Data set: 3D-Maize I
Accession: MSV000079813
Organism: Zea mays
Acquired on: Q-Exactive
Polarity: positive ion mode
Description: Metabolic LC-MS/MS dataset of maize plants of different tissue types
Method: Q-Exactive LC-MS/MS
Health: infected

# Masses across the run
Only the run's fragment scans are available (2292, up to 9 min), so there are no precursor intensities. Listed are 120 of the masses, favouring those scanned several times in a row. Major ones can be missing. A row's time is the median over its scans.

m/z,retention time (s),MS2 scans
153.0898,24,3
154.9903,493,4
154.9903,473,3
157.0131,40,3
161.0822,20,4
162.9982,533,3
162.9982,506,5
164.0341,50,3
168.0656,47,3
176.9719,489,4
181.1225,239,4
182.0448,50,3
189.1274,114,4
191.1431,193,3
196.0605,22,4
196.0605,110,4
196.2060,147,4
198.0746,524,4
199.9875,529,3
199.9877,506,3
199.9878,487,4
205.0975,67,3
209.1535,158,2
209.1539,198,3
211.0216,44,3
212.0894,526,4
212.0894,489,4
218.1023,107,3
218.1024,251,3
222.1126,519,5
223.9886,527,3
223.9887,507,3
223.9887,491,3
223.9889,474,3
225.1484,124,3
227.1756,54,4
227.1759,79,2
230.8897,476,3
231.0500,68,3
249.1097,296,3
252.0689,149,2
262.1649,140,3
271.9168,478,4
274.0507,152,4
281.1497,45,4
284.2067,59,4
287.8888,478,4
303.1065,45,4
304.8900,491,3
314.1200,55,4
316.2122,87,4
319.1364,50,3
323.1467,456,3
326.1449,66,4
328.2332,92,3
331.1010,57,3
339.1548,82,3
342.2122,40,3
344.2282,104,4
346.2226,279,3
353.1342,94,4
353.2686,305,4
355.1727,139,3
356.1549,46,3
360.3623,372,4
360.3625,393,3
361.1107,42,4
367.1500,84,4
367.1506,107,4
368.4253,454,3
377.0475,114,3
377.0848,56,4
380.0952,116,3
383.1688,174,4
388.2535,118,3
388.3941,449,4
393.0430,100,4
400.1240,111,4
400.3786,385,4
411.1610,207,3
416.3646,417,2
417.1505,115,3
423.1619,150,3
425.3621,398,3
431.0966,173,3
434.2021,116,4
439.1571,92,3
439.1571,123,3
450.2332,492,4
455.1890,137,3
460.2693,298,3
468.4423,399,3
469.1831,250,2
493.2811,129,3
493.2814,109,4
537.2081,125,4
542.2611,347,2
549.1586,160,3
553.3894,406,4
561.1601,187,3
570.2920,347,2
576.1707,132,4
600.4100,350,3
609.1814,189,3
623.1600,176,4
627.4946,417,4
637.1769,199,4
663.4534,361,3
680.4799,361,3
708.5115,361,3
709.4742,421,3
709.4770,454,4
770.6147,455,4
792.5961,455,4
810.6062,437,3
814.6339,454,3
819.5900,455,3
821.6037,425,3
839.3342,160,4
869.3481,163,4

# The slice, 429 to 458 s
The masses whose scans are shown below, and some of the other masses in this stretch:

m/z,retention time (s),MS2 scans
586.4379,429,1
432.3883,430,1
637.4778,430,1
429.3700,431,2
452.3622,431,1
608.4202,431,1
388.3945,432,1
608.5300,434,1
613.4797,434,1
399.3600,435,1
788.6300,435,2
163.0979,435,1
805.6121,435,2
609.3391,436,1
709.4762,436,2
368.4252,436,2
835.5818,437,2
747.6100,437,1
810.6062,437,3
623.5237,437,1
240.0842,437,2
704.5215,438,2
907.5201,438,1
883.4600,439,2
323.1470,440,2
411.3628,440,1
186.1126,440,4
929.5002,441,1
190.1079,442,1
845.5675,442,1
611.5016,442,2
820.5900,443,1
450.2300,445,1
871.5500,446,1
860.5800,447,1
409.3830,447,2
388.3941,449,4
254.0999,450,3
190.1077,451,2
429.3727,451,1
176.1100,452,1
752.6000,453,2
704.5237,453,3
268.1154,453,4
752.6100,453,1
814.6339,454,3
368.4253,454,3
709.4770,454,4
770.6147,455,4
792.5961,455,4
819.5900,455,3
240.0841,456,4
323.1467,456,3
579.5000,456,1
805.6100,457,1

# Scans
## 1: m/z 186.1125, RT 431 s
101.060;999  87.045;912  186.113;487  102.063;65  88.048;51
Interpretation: The ion is C9H16NO3+. (p = 0.99).
Peaks: 87.045 C4H7O2+; 101.060 C5H9O2+; 186.113 C9H16NO3+ precursor

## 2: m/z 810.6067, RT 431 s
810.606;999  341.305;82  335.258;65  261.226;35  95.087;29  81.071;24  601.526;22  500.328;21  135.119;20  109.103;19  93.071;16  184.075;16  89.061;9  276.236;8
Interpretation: [M+Na]+ of HexCer 38:1;O4, C44H85NO10. Another ion of the same compound would help confirm this. (p = 0.90).
Peaks: 93.071 C7H9+; 184.075 C12H10NO+; 341.305 C21H41O3+; 810.606 C44H85NNaO10+ precursor

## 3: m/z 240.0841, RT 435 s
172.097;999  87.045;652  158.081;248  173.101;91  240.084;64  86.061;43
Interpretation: Ion C9H15NNaO5+, likely [M+Na]+ of C9H15NO5; structure open. Another ion of the same compound would help confirm this. (p = 0.92).
Peaks: 86.061 C4H8NO+; 87.045 C4H7O2+; 158.081 C7H12NO3+; 172.097 C8H14NO3+; 240.084 C9H15NNaO5+ precursor

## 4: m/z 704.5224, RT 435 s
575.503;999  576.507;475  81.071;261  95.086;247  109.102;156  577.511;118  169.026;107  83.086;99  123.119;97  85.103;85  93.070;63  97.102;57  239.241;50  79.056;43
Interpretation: The ion is C38H75NO8P+. (p = 1.00). Class: Glycerophospholipids.
Peaks: 81.071 C6H9+; 83.086 C6H11+; 93.070 C7H9+; 95.086 C7H11+; 97.102 C7H13+; 109.102 C8H13+; 169.026 C4H10O5P+; 575.503 C37H67O4+

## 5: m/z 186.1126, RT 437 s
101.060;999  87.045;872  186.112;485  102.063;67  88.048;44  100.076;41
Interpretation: The ion is C9H16NO3+. (p = 0.99).
Peaks: 87.045 C4H7O2+; 100.076 C5H10NO+; 101.060 C5H9O2+; 186.112 C9H16NO3+ precursor

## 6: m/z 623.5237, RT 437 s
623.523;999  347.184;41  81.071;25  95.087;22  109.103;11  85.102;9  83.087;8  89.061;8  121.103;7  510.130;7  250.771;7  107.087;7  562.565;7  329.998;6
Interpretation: Tentative composition C38H71O6+.

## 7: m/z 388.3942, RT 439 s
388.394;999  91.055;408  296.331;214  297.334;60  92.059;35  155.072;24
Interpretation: N-Benzyldimethylstearyl ammonium, CCCCCCCCCCCCCCCCCC[N+](C)(C)Cc1ccccc1 or a close isomer (C27H50N, [M]+). (p = 0.96). Class: Benzene and substituted derivatives.
Peaks: 91.055 C7H7+; 296.331 C20H42N+; 388.394 C27H50N+ precursor

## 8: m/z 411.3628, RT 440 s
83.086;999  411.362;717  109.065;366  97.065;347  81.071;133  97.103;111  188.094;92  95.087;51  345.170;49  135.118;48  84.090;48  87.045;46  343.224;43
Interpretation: Ion C29H47O+, likely [M+H]+ of C29H46O; structure open. (p = 0.75). Class: Steroids and steroid derivatives. This scan alone may not settle the call.
Peaks: 83.086 C6H11+; 95.087 C7H11+; 97.065 C6H9O+; 109.065 C7H9O+; 135.118 C10H15+; 411.362 C29H47O+ precursor
Ranked candidates for C29H46O [M+H]+: 0.36 Stigmasta-4,6-dien-3-one, CCC(CCC(C)C1CCC2C3C=CC4=CC(=O)CCC4(C)C3CCC12C)C(C)C; 0.06 Stigmasta-3,5-dien-7-one, CCC(CCC(C)C1CCC2C3C(=O)C=C4C=CCCC4(C)C3CCC12C)C(C)C; 0.03 CCC(CCC(C)C1CCC2C3CC(=O)C4=CC=CCC4(C)C3CCC12C)C(C)C; 0.55 something else

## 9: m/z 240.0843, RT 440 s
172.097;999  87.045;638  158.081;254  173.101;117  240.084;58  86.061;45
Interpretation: Ion C9H15NNaO5+, likely [M+Na]+ of C9H15NO5; structure open. (p = 0.92). Class: Carboxylic acids and derivatives. Another ion of the same compound would help confirm this.
Peaks: 86.061 C4H8NO+; 87.045 C4H7O2+; 158.081 C7H12NO3+; 172.097 C8H14NO3+; 240.084 C9H15NNaO5+ precursor

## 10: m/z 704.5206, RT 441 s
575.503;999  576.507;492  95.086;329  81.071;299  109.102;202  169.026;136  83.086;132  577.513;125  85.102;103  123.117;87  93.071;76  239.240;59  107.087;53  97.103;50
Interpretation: The ion is C38H75NO8P+. (p = 0.97).
Peaks: 81.071 C6H9+; 83.086 C6H11+; 85.102 C6H13+; 95.086 C7H11+; 109.102 C8H13+; 123.117 C9H15+; 169.026 C4H10O5P+; 575.503 C37H67O4+

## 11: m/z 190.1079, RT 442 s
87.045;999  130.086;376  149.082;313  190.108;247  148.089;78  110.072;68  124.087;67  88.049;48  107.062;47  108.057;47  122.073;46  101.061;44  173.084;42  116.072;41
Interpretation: The ion is C8H16NO4+. (p = 0.91).
Peaks: 87.045 C4H7O2+; 130.086 C6H12NO2+; 190.108 C8H16NO4+ precursor

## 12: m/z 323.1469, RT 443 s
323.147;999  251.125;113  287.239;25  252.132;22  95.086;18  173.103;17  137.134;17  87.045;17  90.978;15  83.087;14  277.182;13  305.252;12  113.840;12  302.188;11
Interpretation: Tentative composition C15H24NaO6+. (p = 0.66).
Peaks: 87.045 C4H7O2+; 95.086 C7H11+; 251.125 C12H20NaO4+; 323.147 C15H24NaO6+ precursor
Ranked candidates for C15H24O6 [M+Na]+: 0.06 2-[2-(2-prop-2-enoyloxypropoxy)propoxy]propyl prop-2-enoate, C=CC(=O)OCC(C)OCC(C)OCC(C)OC(=O)C=C; 0.04 C=CC(=O)OC(C)COCC(C)OCC(C)OC(=O)C=C; 0.90 something else

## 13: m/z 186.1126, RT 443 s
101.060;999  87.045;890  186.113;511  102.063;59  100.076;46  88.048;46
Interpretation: The ion is C9H16NO3+. (p = 0.99).
Peaks: 87.045 C4H7O2+; 100.076 C5H10NO+; 101.060 C5H9O2+; 186.113 C9H16NO3+ precursor

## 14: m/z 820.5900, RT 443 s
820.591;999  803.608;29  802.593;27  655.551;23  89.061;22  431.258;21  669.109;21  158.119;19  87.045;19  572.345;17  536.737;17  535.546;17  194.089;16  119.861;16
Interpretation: Tentative composition C45H83NNaO10+. Another ion of the same compound would help confirm this.

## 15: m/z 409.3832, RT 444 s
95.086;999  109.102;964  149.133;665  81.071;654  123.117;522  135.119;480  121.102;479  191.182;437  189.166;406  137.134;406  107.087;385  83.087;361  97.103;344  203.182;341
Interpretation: The ion is C30H49+. This scan alone may not settle the call.

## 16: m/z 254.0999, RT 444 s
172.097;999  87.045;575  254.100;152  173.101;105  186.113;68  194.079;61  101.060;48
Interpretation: [M+Na]+ of C10H17NO5; best candidate, uncertain: 2-[acetyl(2-acetyloxyethyl)amino]ethyl acetate, CC(=O)OCCN(CCOC(C)=O)C(C)=O. (p = 0.65).
Peaks: 87.045 C4H7O2+; 101.060 C5H9O2+; 172.097 C8H14NO3+; 186.113 C9H16NO3+; 194.079 C8H13NNaO3+; 254.100 C10H17NNaO5+ precursor
Ranked candidates for C10H17NO5 [M+Na]+: 0.65 2-[acetyl(2-acetyloxyethyl)amino]ethyl acetate, CC(=O)OCCN(CCOC(C)=O)C(C)=O; 0.35 something else

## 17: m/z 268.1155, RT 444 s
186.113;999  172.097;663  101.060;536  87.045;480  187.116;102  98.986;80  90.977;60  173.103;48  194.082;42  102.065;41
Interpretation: Ion C11H19NNaO5+, likely [M+Na]+ of C11H19NO5; structure open. Another ion of the same compound would help confirm this. (p = 0.83).
Peaks: 87.045 C4H7O2+; 101.060 C5H9O2+; 172.097 C8H14NO3+; 186.113 C9H16NO3+; 194.082 C10H12NO3+

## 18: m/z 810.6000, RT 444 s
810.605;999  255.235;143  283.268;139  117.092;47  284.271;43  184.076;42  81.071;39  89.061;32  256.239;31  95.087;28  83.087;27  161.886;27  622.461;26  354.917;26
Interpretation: Tentative composition C46H85NO8P+.

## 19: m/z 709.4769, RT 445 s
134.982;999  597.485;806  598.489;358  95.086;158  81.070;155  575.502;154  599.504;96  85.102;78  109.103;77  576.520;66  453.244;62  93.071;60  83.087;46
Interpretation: Ion C38H71NaO8P+, likely [M+Na]+ of C38H71O8P; structure open. (p = 0.96).
Peaks: 81.070 C6H9+; 83.087 C6H11+; 93.071 C7H9+; 95.086 C7H11+; 134.982 CH5NaO4P+; 599.504 C37H68NaO4+

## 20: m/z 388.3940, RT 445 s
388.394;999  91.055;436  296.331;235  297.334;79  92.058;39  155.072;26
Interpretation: N-Benzyldimethylstearyl ammonium, CCCCCCCCCCCCCCCCCC[N+](C)(C)Cc1ccccc1 or a close isomer (C27H50N, [M]+). (p = 0.96).
Peaks: 91.055 C7H7+; 296.331 C20H42N+; 388.394 C27H50N+ precursor

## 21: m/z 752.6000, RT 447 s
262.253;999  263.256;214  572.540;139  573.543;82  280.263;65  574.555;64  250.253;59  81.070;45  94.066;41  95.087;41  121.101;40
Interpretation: A weak lead: HexCer 38:3;O2, C44H81NO8, [M+H]+. (p = 0.51).
Peaks: 81.070 C6H9+; 94.066 C6H8N+; 121.101 C9H13+; 250.253 C17H32N+; 262.253 C18H32N+; 280.263 C18H34NO+; 572.540 C38H70NO2+; 573.543 C42H69+; 574.555 C38H72NO2+

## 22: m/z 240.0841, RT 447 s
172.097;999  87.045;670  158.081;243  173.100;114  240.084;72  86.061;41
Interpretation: Ion C9H15NNaO5+, likely [M+Na]+ of C9H15NO5; structure open. Another ion of the same compound would help confirm this. (p = 0.92).
Peaks: 87.045 C4H7O2+; 158.081 C7H12NO3+; 172.097 C8H14NO3+; 240.084 C9H15NNaO5+ precursor

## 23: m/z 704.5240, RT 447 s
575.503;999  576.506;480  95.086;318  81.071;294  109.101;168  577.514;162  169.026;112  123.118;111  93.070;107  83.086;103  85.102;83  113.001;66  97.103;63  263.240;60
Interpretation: [M+NH4]+ of C38H71O8P; a weak lead is CCCCCC=CCC=CCCCCCCCC(=O)OC(COC(=O)CCCCCCCCCCCCCCC)COP(=O)(O)OC or something close to it. (p = 0.53). Class: Glycerophospholipids.
Peaks: 81.071 C6H9+; 83.086 C6H11+; 93.070 C7H9+; 95.086 C7H11+; 109.101 C8H13+; 123.118 C9H15+; 169.026 C4H10O5P+; 575.503 C37H67O4+

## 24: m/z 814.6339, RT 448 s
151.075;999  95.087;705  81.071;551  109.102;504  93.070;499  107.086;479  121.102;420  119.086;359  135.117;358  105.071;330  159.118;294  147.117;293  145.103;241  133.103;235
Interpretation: Small ions: 159.118 C12H15+, 147.117 C11H15+, 135.117 C10H15+, 121.102 C9H13+, 119.086 C9H11+, 109.102 C8H13+, 107.086 C8H11+, 93.070 C7H9+.

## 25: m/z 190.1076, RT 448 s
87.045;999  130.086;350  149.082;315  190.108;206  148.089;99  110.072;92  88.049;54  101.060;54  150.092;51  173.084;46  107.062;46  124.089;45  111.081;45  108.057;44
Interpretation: The ion is C8H16NO4+. (p = 0.91).
Peaks: 87.045 C4H7O2+; 101.060 C5H9O2+; 111.081 C7H11O+; 130.086 C6H12NO2+; 190.108 C8H16NO4+ precursor

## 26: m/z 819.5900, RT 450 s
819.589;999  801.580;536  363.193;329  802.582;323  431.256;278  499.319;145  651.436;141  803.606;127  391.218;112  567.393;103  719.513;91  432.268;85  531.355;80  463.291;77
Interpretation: Tentative composition C53H80NaO5+. (p = 0.59).
Peaks: 363.193 C22H28NaO3+; 431.256 C27H36NaO3+; 432.268 C29H36O3+•; 499.319 C32H44NaO3+; 651.436 C42H60NaO4+; 801.580 C53H78NaO4+; 819.589 C53H80NaO5+ precursor

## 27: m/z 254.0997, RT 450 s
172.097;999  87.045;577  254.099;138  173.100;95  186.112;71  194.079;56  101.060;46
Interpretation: [M+Na]+ of C10H17NO5; best candidate, uncertain: 2-[acetyl(2-acetyloxyethyl)amino]ethyl acetate, CC(=O)OCCN(CCOC(C)=O)C(C)=O. (p = 0.65).
Peaks: 87.045 C4H7O2+; 101.060 C5H9O2+; 172.097 C8H14NO3+; 186.112 C9H16NO3+; 194.079 C8H13NNaO3+; 254.099 C10H17NNaO5+ precursor
Ranked candidates for C10H17NO5 [M+Na]+: 0.65 2-[acetyl(2-acetyloxyethyl)amino]ethyl acetate, CC(=O)OCCN(CCOC(C)=O)C(C)=O; 0.35 something else

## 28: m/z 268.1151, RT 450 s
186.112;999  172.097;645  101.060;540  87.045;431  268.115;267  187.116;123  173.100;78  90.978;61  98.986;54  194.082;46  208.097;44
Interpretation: Ion C11H19NNaO5+, likely [M+Na]+ of C11H19NO5; structure open. Another ion of the same compound would help confirm this. (p = 0.78).
Peaks: 87.045 C4H7O2+; 101.060 C5H9O2+; 172.097 C8H14NO3+; 186.112 C9H16NO3+; 194.082 C10H12NO3+; 208.097 C11H14NO3+; 268.115 C11H19NNaO5+ precursor

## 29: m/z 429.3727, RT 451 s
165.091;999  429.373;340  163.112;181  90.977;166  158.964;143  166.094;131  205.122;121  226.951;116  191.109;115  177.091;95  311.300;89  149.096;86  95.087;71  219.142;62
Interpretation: Ion C29H49O2+, likely [M+H]+ of C29H48O2; structure open. This scan alone may not settle the call. (p = 0.72).
Peaks: 149.096 C10H13O+; 163.112 C11H15O+; 165.091 C10H13O2+; 177.091 C11H13O2+; 205.122 C13H17O2+; 429.373 C29H49O2+ precursor
Ranked candidates: 0.11 Cc1c(C)c2c(c(C)c1O)CCC(C)(C=CCC(C)CCCC(C)CCCC(C)C)O2 as [M+H]+; 0.06 Cc1c(C)c2c(c(C)c1O)CCC(C)(CCCC(C)CCCC(C)CCCC(C)(C)O)O2 as [M+H-H2O]+; 0.03 13-hydroxy-alpha-tocopherol, Cc1c(C)c2c(c(C)c1O)CCC(C)(CCCC(C)CCCC(C)CCCC(C)CO)O2 as [M+H-H2O]+; 0.80 something else

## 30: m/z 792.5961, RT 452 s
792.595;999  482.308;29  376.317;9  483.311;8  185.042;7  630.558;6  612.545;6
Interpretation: Ion C44H83NNaO9+, likely [M+Na]+ of C44H83NO9; structure open. (p = 0.90).
Peaks: 185.042 C6H10NaO5+; 482.308 C24H45NNaO7+; 792.595 C44H83NNaO9+ precursor

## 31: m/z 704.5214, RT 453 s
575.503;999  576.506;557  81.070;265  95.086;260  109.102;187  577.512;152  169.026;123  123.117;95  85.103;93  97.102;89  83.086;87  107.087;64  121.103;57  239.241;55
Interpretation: [M+NH4]+ of C38H71O8P; a weak lead is CCCCCC=CCC=CCCCCCCCC(=O)OC(COC(=O)CCCCCCCCCCCCCCC)COP(=O)(O)OC or something close to it. (p = 0.53).
Peaks: 81.070 C6H9+; 83.086 C6H11+; 95.086 C7H11+; 97.102 C7H13+; 109.102 C8H13+; 123.117 C9H15+; 169.026 C4H10O5P+; 575.503 C37H67O4+

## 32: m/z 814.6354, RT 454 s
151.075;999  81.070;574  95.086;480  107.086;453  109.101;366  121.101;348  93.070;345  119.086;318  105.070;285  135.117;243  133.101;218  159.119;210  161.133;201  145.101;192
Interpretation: Small ions: 161.133 C12H17+, 145.101 C11H13+, 135.117 C10H15+, 133.101 C10H13+, 121.101 C9H13+, 119.086 C9H11+, 109.101 C8H13+, 107.086 C8H11+, 105.070 C8H9+, 95.086 C7H11+, 93.070 C7H9+, 81.070 C6H9+.

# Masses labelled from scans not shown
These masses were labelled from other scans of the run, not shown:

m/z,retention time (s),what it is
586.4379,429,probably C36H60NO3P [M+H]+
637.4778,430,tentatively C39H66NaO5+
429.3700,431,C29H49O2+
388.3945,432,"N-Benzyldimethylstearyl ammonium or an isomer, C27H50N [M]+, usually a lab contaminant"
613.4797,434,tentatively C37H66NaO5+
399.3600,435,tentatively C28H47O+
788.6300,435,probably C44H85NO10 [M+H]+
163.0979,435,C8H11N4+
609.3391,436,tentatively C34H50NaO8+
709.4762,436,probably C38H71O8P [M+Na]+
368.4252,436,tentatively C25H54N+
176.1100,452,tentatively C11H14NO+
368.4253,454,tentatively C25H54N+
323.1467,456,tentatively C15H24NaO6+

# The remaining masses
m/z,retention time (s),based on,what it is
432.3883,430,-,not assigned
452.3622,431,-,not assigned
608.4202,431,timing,probably [M+Na]+ of the molecule that gives 586.4379 (C36H60NO3P)
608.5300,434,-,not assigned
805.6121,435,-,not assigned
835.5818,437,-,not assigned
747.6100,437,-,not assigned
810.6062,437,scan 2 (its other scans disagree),"likely HexCer 38:1;O4, C44H85NO10 [M+Na]+"
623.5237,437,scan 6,tentatively C38H71O6+
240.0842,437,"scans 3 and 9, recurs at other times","probably C9H15NO5 [M+Na]+ (perhaps background, or a peak's tail)"
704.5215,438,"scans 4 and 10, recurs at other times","C38H75NO8P+ (perhaps background, or a peak's tail)"
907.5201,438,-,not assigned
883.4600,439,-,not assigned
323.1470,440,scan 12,tentatively C15H24NaO6+
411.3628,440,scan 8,probably C29H46O [M+H]+
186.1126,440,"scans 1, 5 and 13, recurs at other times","C9H16NO3+ (perhaps background, or a peak's tail)"
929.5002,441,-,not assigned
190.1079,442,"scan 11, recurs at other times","C8H16NO4+ (perhaps background, or a peak's tail)"
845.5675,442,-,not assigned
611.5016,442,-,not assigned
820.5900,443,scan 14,tentatively C45H83NNaO10+
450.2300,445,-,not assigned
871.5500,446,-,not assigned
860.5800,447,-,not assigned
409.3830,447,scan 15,probably C30H49+
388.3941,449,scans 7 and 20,"N-Benzyldimethylstearyl ammonium or an isomer, C27H50N [M]+, usually a lab contaminant"
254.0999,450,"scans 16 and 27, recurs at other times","tentatively 2-[acetyl(2-acetyloxyethyl)amino]ethyl acetate, C10H17NO5 [M+Na]+, usually a lab contaminant (perhaps background, or a peak's tail)"
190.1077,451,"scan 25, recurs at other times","C8H16NO4+ (perhaps background, or a peak's tail)"
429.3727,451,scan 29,probably C29H48O2 [M+H]+
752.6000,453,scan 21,"tentatively HexCer 38:3;O2, C44H81NO8 [M+H]+"
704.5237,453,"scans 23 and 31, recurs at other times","tentatively CCCCCC=CCC=CCCCCCCCC(=O)OC(COC(=O)CCCCCCCCCCCCCCC)COP(=O)(O)OC or an isomer, C38H71O8P [M+NH4]+ (perhaps background, or a peak's tail)"
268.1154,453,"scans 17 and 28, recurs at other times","probably C11H19NO5 [M+Na]+ (perhaps background, or a peak's tail)"
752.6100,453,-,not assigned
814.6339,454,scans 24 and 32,not assigned
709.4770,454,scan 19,probably C38H71O8P [M+Na]+
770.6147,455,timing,probably [M+H]+ of the molecule that gives 792.5961 (C44H83NO9)
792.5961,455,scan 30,probably C44H83NO9 [M+Na]+
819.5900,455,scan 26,tentatively C53H80NaO5+
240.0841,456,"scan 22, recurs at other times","probably C9H15NO5 [M+Na]+ (perhaps background, or a peak's tail)"
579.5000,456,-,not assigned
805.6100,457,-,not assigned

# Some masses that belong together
- At 429 s, 2 masses probably come from one molecule, C36H60NO3P: 586.4379 [M+H]+ and 608.4202 [M+Na]+.
- At 455 s, 2 masses probably come from one molecule, C44H83NO9: 792.5961 [M+Na]+ and 770.6147 [M+H]+.